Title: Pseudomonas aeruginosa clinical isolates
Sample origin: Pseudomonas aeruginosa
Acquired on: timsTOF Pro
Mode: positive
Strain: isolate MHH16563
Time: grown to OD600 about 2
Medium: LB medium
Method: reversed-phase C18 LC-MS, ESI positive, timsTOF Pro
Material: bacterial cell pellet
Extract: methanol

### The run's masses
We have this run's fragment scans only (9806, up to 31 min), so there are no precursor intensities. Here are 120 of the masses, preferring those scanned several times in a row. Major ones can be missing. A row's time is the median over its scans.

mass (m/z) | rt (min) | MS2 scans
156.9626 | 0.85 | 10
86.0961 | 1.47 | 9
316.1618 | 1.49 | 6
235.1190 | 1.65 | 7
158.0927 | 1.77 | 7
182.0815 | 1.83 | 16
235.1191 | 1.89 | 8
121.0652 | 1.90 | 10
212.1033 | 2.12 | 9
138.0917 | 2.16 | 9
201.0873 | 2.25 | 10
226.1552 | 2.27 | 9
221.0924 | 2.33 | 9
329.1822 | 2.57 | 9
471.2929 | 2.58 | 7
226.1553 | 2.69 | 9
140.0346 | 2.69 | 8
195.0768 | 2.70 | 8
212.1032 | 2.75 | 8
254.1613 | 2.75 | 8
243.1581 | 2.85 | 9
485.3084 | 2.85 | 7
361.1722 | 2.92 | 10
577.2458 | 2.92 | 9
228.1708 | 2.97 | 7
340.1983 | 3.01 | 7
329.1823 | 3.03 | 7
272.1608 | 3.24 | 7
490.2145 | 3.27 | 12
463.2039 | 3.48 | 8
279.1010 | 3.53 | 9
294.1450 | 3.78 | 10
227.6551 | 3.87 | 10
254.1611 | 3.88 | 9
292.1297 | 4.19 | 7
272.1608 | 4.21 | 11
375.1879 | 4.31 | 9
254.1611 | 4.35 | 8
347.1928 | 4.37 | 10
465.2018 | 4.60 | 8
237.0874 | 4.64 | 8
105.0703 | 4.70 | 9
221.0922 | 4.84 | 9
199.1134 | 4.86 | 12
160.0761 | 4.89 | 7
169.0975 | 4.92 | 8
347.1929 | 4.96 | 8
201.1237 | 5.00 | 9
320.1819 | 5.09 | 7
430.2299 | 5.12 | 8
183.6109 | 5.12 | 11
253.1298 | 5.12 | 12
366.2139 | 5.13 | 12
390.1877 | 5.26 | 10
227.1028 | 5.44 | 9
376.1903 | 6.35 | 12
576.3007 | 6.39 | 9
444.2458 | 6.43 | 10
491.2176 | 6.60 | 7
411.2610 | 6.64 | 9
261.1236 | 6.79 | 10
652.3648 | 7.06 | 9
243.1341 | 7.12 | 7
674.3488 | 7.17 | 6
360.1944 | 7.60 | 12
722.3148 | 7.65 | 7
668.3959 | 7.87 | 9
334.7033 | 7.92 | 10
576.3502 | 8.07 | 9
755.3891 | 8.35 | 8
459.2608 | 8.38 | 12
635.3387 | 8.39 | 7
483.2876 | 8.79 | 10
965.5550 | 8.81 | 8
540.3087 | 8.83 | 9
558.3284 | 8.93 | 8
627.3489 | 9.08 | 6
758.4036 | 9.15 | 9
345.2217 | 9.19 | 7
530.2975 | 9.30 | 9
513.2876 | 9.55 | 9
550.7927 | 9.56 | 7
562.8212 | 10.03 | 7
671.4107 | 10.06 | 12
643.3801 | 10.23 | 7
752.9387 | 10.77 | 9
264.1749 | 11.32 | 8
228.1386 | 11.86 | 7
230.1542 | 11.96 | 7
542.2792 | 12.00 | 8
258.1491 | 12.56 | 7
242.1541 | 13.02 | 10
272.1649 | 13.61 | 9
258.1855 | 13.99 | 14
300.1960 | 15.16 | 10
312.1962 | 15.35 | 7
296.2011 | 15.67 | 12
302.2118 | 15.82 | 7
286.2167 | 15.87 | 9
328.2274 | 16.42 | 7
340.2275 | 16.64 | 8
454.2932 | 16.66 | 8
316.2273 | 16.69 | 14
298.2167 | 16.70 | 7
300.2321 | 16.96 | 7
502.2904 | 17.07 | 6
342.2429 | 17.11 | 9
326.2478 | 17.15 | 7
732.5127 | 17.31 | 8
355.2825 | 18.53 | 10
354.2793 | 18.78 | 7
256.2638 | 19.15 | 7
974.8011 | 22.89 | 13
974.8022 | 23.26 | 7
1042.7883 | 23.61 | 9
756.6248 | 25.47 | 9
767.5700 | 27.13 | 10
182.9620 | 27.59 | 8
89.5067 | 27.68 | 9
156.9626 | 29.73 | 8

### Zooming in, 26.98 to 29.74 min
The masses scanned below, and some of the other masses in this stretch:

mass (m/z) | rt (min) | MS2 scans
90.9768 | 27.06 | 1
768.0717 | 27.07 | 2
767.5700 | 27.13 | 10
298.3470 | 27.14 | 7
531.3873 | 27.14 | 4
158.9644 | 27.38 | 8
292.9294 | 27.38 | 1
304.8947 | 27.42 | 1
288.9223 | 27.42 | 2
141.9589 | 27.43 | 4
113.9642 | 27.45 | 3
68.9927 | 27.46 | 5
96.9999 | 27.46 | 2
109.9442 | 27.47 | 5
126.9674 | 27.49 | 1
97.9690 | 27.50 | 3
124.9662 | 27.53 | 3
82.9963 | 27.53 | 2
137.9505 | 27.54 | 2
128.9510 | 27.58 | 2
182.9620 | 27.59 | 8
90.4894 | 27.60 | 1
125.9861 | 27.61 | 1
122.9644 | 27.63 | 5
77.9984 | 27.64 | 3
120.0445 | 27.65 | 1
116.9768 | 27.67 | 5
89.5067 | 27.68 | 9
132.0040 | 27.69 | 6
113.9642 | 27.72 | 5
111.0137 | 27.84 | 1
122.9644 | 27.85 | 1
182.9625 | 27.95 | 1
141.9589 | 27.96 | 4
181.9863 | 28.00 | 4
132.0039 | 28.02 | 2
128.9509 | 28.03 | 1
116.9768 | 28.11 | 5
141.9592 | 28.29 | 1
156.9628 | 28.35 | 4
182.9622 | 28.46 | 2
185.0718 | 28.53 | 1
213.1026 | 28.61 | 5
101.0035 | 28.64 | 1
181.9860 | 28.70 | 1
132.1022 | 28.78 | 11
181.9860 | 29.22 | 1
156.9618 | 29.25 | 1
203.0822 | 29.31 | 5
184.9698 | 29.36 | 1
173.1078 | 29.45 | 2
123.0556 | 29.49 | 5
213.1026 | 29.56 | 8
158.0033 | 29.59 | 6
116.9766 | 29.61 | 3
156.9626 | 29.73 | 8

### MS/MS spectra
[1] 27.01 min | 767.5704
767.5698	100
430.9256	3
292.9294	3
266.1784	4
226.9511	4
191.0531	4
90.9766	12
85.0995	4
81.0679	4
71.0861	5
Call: Low-mass fragments fit 71.0861 C5H11+. Formula: undetermined. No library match.

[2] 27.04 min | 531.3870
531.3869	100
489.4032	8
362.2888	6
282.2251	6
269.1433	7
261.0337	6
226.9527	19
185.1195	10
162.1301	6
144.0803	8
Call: Formula: undetermined. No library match.

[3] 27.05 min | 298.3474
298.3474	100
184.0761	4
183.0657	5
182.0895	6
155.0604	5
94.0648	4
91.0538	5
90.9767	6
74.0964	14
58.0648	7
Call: Composition C20H44N+; not identified further.

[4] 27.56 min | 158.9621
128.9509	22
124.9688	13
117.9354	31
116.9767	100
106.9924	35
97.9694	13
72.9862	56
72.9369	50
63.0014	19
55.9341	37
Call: Reads as salt cluster ion. (p = 0.80)

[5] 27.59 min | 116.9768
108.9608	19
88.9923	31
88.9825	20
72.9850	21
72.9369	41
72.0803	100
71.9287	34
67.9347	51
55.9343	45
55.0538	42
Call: Reads as inorganic or metal-containing ion. A better scan would help confirm this. (p = 0.78)

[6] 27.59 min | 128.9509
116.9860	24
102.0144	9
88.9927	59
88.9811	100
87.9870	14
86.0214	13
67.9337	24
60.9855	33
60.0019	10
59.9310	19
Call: Reads as inorganic or metal-containing ion. (p = 0.80)

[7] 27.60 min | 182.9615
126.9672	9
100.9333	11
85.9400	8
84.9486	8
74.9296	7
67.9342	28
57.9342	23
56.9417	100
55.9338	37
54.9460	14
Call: Reads as inorganic or metal-containing ion. (p = 0.80)

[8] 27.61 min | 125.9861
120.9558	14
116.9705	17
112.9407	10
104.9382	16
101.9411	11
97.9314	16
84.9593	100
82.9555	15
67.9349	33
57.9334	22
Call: Reads as inorganic or metal-containing ion. (p = 0.65)

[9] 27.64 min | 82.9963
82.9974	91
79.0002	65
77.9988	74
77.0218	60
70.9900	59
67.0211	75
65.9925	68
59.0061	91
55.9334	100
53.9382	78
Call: Reads as inorganic or metal-containing ion. A better scan would help confirm this. (p = 0.73)

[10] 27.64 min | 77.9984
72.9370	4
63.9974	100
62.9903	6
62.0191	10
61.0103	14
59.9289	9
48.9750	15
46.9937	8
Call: Reads as inorganic or metal-containing ion. A better scan would help confirm this. (p = 0.73)

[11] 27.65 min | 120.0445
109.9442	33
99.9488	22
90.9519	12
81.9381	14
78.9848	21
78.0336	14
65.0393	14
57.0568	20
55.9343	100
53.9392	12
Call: Precursor loses C2H2O to 78.0336. Tentative composition C7H6NO+. Some main peaks are unassigned, so the spectrum may be mixed.

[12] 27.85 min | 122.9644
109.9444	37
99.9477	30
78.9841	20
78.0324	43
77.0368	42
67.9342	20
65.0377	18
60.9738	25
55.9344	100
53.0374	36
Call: Reads as inorganic or metal-containing ion. (p = 0.80)

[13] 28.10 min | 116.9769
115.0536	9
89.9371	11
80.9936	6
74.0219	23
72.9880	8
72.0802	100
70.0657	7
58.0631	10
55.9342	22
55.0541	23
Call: Reads as inorganic or metal-containing ion. A better scan would help confirm this. (p = 0.78)

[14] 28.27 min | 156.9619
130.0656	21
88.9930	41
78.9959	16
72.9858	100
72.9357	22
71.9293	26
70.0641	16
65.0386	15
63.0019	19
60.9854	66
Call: Formula: undetermined. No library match.

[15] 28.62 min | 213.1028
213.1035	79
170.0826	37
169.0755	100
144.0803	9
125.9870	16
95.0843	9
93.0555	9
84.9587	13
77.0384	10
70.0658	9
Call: Ion C13H13N2O+, likely [M+H]+ of C13H12N2O; structure open. (p = 0.95).
Possible structures for C13H12N2O [M+H]+ (probability): 0.43 Harmine, COc1ccc2c(c1)[nH]c1c(C)nccc12 | 0.10 6-Methoxyharman, COc1ccc2[nH]c3c(C)nccc3c2c1 | 0.04 7-methoxy-1-methyl-5H-pyrido[4,3-b]indole, COc1ccc2c(c1)[nH]c1ccnc(C)c12 | 0.43 not listed

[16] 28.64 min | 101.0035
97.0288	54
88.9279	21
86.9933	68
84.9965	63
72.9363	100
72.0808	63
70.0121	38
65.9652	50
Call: Tentative composition C2H6NaOS+. This ion alone may not settle the call. Some main peaks are unassigned, so the spectrum may be mixed.

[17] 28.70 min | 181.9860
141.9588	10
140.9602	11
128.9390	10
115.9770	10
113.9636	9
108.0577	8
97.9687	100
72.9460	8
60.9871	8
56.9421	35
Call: Reads as inorganic or metal-containing ion. (p = 0.80)

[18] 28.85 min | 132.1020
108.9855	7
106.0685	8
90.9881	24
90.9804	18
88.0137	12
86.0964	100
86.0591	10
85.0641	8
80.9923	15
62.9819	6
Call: Ion C6H14NO2+, likely [M+H]+ of C6H13NO2; structure open. (p = 0.96).
Possible structures for C6H13NO2 [M+H]+ (probability): 0.07 Leucine, CC(C)CC(N)C(=O)O | 0.05 Isoleucine, CCC(C)C(N)C(=O)O | 0.88 not listed

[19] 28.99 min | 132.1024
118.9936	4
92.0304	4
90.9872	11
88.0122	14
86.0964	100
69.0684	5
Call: Ion C6H14NO2+, likely [M+H]+ of C6H13NO2; structure open. (p = 0.90).
Possible structures for C6H13NO2 [M+H]+ (probability): 0.22 Leucine, CC(C)CC(N)C(=O)O | 0.08 Norleucine, CCCCC(N)C(=O)O | 0.70 not listed

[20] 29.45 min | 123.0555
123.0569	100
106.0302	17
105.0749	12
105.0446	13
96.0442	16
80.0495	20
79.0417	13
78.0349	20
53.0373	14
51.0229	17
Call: Assigned product ions: 80.0495 C5H6N+, 78.0349 C5H4N+. Ion C6H7N2O+, likely [M+H]+ of C6H6N2O; structure open. (p = 0.95).
Possible structures for C6H6N2O [M+H]+ (probability): 0.43 Nicotinamide, NC(=O)c1cccnc1 | 0.57 not listed

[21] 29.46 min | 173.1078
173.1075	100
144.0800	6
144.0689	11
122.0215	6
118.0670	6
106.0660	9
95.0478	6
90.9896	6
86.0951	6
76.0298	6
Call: Fragments: 144.0800 C10H10N+, 106.0660 C7H8N+. Tentative composition C11H13N2+.

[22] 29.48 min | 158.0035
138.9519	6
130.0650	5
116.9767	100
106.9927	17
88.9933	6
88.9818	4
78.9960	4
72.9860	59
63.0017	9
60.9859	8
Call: Reads as inorganic or metal-containing ion. (p = 0.80)

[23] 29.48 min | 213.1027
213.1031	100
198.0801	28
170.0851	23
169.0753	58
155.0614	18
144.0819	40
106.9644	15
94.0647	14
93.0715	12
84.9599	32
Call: Composition C13H13N2O+; not identified further.

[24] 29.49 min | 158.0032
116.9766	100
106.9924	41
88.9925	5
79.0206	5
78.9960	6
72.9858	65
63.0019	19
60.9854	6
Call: Reads as inorganic or metal-containing ion. (p = 0.80)

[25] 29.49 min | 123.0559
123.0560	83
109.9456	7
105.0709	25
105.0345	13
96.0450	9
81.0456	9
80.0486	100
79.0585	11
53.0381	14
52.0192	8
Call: Composition C6H7N2O+; not identified further. A better scan would help confirm this.

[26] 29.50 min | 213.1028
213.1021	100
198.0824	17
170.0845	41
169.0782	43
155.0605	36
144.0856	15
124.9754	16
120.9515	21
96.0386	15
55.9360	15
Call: Ion C13H13N2O+, likely [M+H]+ of C13H12N2O; structure open. Some main peaks are unassigned, so the spectrum may be mixed.

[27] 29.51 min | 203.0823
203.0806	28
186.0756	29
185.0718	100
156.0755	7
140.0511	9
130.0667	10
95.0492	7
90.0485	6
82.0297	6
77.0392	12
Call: Precursor loses H2O to 185.0718. [M+H]+ of C11H10N2O2; best candidate, uncertain: Vasicinone, O=c1c2ccccc2nc2n1CCC2O. A better scan would help confirm this. (p = 0.57).
Possible structures for C11H10N2O2 [M+H]+ (probability): 0.57 Vasicinone, O=c1c2ccccc2nc2n1CCC2O | 0.43 not listed

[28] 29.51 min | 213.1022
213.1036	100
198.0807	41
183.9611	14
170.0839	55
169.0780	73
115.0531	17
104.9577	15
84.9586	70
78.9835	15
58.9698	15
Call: Ion C13H13N2O+, likely [M+H]+ of C13H12N2O; structure open.

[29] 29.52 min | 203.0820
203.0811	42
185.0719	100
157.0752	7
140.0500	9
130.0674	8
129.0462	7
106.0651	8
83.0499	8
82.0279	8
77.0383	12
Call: Precursor loses H2O to 185.0719. Assigned ions: 185.0719 C11H9N2O+, 77.0383 C6H5+. [M+H]+ of C11H10N2O2; best candidate, uncertain: Vasicinone, O=c1c2ccccc2nc2n1CCC2O. (p = 0.61).
Possible structures for C11H10N2O2 [M+H]+ (probability): 0.61 Vasicinone, O=c1c2ccccc2nc2n1CCC2O | 0.39 not listed

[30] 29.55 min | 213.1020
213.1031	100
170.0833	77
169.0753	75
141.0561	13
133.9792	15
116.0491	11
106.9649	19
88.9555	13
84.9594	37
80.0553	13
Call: Ion C13H13N2O+, likely [M+H]+ of C13H12N2O; structure open.

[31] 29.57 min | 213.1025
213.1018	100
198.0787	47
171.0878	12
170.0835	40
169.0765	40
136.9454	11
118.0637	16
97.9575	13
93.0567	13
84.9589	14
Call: [M+H]+ of C13H12N2O; best candidate, uncertain: Harmine, COc1ccc2c(c1)[nH]c1c(C)nccc12.

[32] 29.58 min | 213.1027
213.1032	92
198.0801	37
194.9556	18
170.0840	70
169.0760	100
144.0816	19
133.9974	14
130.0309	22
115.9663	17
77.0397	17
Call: Tentatively Harmine, COc1ccc2c(c1)[nH]c1c(C)nccc12 or a related isomer (C13H12N2O, [M+H]+). (p = 0.63).
Possible structures for C13H12N2O [M+H]+ (probability): 0.34 Harmine, COc1ccc2c(c1)[nH]c1c(C)nccc12 | 0.11 6-Methoxyharman, COc1ccc2[nH]c3c(C)nccc3c2c1 | 0.03 7-methoxy-1-methyl-2H-pyrido[3,4-b]indole, COc1ccc2c3cc[nH]c(C)c-3nc2c1 | 0.52 not listed

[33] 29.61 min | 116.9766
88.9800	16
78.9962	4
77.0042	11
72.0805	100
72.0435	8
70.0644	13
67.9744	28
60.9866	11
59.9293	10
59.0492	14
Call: Formula: undetermined. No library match.

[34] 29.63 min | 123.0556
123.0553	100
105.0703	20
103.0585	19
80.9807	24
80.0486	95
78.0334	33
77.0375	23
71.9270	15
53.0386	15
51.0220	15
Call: Precursor loses CH3NO to 78.0334. Composition C6H7N2O+; not identified further. A better scan would help confirm this.

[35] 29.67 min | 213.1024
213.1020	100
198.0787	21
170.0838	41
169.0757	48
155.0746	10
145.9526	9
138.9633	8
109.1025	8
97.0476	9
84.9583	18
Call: Tentatively Harmine, COc1ccc2c(c1)[nH]c1c(C)nccc12 or a related isomer (C13H12N2O, [M+H]+). (p = 0.63).
Possible structures for C13H12N2O [M+H]+ (probability): 0.43 Harmine, COc1ccc2c(c1)[nH]c1c(C)nccc12 | 0.10 6-Methoxyharman, COc1ccc2[nH]c3c(C)nccc3c2c1 | 0.04 7-methoxy-1-methyl-2H-pyrido[3,4-b]indole, COc1ccc2c3cc[nH]c(C)c-3nc2c1 | 0.43 not listed

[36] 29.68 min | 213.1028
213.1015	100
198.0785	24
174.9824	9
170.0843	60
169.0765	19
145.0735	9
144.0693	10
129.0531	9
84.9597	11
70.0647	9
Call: Assigned ions: 169.0765 C11H9N2+, 70.0647 C4H8N+. Tentatively Harmine, COc1ccc2c(c1)[nH]c1c(C)nccc12 or a related isomer (C13H12N2O, [M+H]+). (p = 0.63)

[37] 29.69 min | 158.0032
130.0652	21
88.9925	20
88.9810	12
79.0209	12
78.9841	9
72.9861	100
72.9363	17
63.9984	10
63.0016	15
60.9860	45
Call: Reads as inorganic or metal-containing ion. A better scan would help confirm this. (p = 0.78)

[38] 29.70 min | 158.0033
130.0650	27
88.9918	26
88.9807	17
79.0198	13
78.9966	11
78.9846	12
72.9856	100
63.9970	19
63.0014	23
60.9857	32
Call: Reads as inorganic or metal-containing ion. A better scan would help confirm this. (p = 0.78)

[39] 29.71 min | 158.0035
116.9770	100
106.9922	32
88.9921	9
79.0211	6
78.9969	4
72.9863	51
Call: Reads as inorganic or metal-containing ion. (p = 0.80)

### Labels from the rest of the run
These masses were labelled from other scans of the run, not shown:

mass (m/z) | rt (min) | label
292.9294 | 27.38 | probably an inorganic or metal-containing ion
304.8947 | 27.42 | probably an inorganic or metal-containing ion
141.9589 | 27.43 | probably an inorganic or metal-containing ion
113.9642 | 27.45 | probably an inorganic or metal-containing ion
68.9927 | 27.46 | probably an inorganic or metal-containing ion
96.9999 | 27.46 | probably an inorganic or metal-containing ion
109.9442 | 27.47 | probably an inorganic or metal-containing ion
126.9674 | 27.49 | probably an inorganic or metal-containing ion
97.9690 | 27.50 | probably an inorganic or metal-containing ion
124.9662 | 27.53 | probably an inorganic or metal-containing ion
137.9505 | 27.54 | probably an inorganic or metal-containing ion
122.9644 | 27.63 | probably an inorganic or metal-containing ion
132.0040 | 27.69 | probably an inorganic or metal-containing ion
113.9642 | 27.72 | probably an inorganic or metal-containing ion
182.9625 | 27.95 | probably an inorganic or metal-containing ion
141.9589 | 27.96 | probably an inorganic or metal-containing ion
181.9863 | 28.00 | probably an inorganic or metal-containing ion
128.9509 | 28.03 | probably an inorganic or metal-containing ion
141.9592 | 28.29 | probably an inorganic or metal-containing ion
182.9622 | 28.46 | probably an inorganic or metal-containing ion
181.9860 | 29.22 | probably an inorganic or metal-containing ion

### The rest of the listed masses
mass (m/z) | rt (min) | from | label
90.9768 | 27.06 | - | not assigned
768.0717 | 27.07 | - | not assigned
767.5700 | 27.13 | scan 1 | not assigned
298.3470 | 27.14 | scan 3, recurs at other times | probably C20H44N+ (perhaps background, or a peak's tail)
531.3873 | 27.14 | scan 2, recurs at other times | not assigned (perhaps background, or a peak's tail)
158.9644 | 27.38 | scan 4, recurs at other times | probably a salt cluster ion (perhaps background, or a peak's tail)
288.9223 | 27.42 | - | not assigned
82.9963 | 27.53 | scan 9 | probably an inorganic or metal-containing ion
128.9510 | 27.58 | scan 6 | probably an inorganic or metal-containing ion
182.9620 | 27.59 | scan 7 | probably an inorganic or metal-containing ion
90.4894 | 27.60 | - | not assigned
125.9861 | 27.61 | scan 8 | probably an inorganic or metal-containing ion
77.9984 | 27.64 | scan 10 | probably an inorganic or metal-containing ion
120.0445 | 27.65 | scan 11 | tentatively C7H6NO+ (the spectrum may be mixed)
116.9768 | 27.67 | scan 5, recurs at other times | probably an inorganic or metal-containing ion (perhaps background, or a peak's tail)
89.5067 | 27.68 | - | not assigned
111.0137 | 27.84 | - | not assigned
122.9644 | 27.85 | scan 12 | probably an inorganic or metal-containing ion
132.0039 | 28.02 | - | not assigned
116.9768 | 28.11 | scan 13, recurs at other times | probably an inorganic or metal-containing ion (perhaps background, or a peak's tail)
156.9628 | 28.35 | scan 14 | not assigned
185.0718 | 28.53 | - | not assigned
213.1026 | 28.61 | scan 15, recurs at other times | probably C13H12N2O [M+H]+ (perhaps background, or a peak's tail)
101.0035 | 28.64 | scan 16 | tentatively C2H6NaOS+ (the spectrum may be mixed)
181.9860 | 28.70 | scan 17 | probably an inorganic or metal-containing ion
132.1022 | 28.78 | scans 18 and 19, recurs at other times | probably C6H13NO2 [M+H]+ (perhaps background, or a peak's tail)
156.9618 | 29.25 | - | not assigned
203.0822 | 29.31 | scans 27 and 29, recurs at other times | tentatively Vasicinone, C11H10N2O2 [M+H]+ (perhaps background, or a peak's tail)
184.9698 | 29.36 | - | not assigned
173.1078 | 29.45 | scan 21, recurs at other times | tentatively C11H13N2+ (perhaps background, or a peak's tail)
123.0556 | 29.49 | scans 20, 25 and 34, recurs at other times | probably C6H6N2O [M+H]+ (perhaps background, or a peak's tail)
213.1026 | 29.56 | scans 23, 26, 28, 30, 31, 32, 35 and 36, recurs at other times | tentatively Harmine, C13H12N2O [M+H]+ (perhaps background, or a peak's tail)
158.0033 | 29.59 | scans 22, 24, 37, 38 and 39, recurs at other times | probably an inorganic or metal-containing ion (perhaps background, or a peak's tail)
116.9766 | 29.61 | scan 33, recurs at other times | not assigned (perhaps background, or a peak's tail)
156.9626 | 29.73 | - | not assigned